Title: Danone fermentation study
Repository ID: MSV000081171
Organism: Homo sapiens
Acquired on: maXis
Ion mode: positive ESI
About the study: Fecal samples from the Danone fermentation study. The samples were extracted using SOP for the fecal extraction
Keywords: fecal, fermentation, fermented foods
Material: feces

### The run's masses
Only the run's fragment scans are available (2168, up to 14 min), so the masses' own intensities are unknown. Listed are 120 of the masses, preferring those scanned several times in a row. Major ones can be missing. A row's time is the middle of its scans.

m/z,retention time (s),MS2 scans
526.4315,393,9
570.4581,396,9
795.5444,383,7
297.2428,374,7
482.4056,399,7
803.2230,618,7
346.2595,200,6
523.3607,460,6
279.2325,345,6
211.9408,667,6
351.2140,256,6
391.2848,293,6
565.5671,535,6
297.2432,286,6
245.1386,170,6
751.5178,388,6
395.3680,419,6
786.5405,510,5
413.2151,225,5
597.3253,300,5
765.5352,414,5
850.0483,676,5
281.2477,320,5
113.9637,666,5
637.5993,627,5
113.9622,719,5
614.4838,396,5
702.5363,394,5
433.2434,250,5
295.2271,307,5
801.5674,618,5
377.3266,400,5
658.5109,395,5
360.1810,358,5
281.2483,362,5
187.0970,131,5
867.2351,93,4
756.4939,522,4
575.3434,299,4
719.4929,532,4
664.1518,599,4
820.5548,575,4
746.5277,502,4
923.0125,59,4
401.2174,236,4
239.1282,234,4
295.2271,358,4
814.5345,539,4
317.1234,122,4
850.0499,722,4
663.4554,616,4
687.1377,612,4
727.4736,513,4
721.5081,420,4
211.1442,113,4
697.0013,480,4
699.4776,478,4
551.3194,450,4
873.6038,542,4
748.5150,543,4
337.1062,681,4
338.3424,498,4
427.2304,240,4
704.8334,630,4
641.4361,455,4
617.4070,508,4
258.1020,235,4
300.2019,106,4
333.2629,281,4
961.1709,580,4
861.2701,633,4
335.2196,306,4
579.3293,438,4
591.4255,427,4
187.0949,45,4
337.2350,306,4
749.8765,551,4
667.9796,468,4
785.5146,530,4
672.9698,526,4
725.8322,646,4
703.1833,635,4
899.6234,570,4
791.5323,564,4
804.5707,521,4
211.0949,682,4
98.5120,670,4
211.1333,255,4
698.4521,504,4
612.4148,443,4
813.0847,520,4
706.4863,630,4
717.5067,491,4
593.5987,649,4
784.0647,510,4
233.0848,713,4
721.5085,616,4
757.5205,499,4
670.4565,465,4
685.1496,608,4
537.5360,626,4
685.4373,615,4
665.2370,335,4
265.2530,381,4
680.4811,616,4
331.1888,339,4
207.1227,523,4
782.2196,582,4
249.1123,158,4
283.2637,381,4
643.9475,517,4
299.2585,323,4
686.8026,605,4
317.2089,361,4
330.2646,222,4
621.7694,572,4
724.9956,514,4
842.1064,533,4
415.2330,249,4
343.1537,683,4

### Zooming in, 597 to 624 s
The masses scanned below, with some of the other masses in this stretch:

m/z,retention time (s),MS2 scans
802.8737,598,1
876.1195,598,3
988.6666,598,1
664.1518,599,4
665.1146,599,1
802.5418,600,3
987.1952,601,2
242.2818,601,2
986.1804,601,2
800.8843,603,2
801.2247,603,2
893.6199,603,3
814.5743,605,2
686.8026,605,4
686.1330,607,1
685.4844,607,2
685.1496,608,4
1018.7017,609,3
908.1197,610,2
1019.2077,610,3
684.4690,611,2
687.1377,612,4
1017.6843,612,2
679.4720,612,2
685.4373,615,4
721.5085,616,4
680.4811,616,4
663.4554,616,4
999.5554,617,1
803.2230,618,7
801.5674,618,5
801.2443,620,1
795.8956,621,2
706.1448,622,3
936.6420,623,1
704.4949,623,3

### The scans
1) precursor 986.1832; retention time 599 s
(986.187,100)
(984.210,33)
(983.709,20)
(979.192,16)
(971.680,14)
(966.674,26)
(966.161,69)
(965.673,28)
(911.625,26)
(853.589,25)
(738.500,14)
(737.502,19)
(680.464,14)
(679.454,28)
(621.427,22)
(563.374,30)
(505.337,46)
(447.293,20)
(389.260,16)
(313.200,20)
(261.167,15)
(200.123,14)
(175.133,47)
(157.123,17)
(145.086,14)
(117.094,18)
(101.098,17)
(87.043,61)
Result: By mass alone: 157.123 C9H17O2+, 145.086 C7H13O3+, 87.043 C4H7O2+.

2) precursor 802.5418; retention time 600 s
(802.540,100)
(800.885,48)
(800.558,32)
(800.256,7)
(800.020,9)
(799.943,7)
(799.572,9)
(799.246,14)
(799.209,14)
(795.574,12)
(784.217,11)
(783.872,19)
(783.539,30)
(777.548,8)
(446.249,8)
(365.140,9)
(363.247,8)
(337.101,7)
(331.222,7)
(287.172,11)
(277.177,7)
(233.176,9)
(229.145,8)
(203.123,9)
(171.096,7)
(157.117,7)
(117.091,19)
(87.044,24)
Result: By mass alone: 117.091 C6H13O2+, 87.044 C4H7O2+.

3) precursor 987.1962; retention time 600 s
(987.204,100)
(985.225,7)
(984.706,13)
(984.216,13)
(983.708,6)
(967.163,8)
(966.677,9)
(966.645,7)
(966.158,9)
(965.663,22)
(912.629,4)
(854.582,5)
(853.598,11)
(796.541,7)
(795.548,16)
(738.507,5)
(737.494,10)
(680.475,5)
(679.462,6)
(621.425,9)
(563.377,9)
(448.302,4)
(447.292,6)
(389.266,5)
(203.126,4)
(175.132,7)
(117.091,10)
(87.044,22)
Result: By mass alone: 117.091 C6H13O2+, 87.044 C4H7O2+.

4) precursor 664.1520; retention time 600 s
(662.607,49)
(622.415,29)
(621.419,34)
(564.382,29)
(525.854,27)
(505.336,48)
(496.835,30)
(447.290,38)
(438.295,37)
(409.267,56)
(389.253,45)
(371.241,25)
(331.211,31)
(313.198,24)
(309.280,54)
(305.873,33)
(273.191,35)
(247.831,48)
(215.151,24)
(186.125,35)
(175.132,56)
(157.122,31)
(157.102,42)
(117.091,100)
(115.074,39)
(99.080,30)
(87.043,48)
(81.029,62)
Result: By mass alone: 117.091 C6H13O2+, 99.080 C6H11O+.

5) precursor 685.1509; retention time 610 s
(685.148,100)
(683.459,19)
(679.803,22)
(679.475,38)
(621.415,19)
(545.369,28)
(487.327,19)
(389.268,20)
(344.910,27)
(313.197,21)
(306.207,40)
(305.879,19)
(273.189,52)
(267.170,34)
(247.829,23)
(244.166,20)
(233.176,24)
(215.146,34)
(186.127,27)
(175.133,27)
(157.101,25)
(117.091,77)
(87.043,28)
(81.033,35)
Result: By mass alone: 157.101 C12H13+, 117.091 C6H13O2+.

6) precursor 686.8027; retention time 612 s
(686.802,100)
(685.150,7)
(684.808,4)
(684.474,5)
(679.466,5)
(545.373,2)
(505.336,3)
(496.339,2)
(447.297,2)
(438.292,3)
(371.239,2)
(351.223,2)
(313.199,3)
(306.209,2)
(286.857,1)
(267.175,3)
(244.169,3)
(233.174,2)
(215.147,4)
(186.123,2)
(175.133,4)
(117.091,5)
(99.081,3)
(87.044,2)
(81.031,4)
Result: By mass alone: 117.091 C6H13O2+, 99.081 C6H11O+, 87.044 C4H7O2+.

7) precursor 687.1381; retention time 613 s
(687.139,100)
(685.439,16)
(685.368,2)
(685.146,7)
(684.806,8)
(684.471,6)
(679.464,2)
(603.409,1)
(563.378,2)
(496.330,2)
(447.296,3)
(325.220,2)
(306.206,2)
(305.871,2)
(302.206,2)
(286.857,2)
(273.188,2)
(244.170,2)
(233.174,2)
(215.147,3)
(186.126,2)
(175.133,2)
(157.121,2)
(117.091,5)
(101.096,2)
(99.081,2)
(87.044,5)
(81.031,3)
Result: By mass alone: 117.091 C6H13O2+, 101.096 C6H13O+, 87.044 C4H7O2+.

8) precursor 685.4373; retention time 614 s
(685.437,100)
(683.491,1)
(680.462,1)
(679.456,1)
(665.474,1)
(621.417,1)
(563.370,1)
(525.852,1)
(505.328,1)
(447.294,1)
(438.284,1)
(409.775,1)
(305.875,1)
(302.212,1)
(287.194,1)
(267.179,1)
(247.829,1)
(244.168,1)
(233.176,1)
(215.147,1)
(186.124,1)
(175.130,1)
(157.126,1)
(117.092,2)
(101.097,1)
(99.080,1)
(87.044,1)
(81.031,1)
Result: Tentative composition C42H63NaO4P+. This ion alone may not settle the call.

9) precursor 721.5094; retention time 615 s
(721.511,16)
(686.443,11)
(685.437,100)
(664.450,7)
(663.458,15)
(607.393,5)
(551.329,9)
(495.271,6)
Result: Tentative composition C44H70N2O4P+. This ion alone may not settle the call. Much of the strong signal is not assigned to this ion.

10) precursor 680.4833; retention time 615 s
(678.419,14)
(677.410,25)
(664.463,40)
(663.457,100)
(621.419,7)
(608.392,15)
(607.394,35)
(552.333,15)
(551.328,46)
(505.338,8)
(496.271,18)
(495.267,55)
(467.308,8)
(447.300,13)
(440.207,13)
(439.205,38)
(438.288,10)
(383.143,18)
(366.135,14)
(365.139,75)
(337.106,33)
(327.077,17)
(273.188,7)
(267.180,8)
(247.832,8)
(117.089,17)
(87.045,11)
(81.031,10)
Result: Tentative composition C42H67NO4P+.

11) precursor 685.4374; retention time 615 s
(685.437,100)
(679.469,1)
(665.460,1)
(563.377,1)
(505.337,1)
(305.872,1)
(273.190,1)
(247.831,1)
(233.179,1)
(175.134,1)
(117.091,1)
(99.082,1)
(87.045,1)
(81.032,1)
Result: Tentative composition C42H63NaO4P+. This ion alone may not settle the call.

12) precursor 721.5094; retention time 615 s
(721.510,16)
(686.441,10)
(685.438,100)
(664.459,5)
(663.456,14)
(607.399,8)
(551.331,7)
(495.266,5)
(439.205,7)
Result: Tentative composition C44H70N2O4P+. This ion alone may not settle the call. Much of the strong signal is not assigned to this ion.

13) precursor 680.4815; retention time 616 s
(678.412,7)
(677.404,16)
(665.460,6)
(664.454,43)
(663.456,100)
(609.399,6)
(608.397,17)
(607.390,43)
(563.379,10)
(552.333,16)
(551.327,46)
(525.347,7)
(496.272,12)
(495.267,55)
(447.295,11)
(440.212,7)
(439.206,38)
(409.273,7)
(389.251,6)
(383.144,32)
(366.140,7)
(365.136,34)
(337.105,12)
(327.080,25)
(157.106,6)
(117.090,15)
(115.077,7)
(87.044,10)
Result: [M+NH4]+ of C42H63O4P, probably Tris(2,4-di-tert-butylphenyl)phosphate, CC(C)(C)c1ccc(OP(=O)(Oc2ccc(C(C)(C)C)cc2C(C)(C)C)Oc2ccc(C(C)(C)C)cc2C(C)(C)C)c(C(C)(C)C)c1.
Candidates for C42H63O4P [M+NH4]+, with the chance of each: Tris(2,4-di-tert-butylphenyl)phosphate, CC(C)(C)c1ccc(OP(=O)(Oc2ccc(C(C)(C)C)cc2C(C)(C)C)Oc2ccc(C(C)(C)C)cc2C(C)(C)C)c(C(C)(C)C)c1 (82%); not listed (18%)
Peak formulas, by exact mass: 663.456 C42H64O4P+ loss of NH3; 608.397 C38H57O4P+•; 607.390 C38H56O4P+ loss of C4H11N; 551.327 C34H48O4P+; 525.347 C33H50O3P+; 495.267 C30H40O4P+

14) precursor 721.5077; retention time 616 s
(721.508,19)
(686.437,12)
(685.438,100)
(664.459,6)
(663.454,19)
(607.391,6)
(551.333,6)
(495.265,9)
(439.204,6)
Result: Tentative composition C44H70N2O4P+. This ion alone may not settle the call. Much of the strong signal is not assigned to this ion.

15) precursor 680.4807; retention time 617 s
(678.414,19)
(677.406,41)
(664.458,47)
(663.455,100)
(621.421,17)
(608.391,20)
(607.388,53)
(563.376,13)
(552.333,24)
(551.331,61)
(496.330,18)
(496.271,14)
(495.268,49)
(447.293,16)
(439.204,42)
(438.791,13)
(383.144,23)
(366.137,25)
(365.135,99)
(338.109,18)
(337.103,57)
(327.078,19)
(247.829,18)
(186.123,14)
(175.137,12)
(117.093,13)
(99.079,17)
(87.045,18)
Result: Tentative composition C42H67NO4P+. A better scan would help confirm this.

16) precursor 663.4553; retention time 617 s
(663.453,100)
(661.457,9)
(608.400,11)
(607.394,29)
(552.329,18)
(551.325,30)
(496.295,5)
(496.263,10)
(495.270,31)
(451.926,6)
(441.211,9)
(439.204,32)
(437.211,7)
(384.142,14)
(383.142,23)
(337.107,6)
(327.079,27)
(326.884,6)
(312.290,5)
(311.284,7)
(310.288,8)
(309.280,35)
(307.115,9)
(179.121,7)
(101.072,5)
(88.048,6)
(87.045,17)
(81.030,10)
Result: Appears at about the same time as scan 13, and the two masses fit one molecule, C42H63O4P, as [M+NH4]+ there and [M+H]+ here. So this ion is probably C42H64O4P+.

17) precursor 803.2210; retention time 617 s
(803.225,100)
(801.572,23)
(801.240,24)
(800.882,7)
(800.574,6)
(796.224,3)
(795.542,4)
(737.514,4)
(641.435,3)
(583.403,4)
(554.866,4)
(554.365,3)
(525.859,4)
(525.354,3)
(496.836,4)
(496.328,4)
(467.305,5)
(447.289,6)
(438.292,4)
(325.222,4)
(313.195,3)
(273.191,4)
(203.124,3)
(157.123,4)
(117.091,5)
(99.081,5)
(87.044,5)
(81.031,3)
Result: By mass alone: 157.123 C9H17O2+, 87.044 C4H7O2+.

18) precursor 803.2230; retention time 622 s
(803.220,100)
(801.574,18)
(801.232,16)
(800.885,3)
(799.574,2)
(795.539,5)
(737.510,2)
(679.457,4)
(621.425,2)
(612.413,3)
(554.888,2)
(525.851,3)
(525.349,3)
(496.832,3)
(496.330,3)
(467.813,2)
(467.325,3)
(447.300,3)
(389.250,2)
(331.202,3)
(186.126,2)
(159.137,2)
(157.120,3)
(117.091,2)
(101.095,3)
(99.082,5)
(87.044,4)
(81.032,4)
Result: By mass alone: 117.091 C6H13O2+, 87.044 C4H7O2+.

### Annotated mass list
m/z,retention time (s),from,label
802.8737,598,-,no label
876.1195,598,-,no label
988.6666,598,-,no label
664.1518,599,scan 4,no label
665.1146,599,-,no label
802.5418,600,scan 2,no label
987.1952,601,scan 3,no label
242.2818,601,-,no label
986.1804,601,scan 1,no label
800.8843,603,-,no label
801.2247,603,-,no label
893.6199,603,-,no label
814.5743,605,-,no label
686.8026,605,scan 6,no label
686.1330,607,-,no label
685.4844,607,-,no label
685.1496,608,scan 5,no label
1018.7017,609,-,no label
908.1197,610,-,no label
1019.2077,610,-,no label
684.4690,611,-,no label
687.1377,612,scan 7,no label
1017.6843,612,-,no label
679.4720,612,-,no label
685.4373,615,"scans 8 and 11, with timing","probably [M+Na]+ of the molecule that gives 680.4811 (likely Tris(2,4-di-tert-butylphenyl)phosphate), usually a lab contaminant"
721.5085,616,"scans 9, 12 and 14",tentatively C44H70N2O4P+ (the spectrum may be mixed)
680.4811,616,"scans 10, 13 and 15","likely Tris(2,4-di-tert-butylphenyl)phosphate, C42H63O4P [M+NH4]+, usually a lab contaminant"
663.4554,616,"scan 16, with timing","probably [M+H]+ of the molecule that gives 680.4811 (likely Tris(2,4-di-tert-butylphenyl)phosphate), usually a lab contaminant"
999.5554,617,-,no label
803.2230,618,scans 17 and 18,no label
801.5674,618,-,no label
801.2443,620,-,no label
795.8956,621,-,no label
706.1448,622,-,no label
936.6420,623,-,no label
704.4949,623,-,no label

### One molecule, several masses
- At 616 s, 3 masses probably come from one molecule, likely Tris(2,4-di-tert-butylphenyl)phosphate (C42H63O4P), usually a lab contaminant: 680.4811 [M+NH4]+, 663.4554 [M+H]+ and 685.4373 [M+Na]+.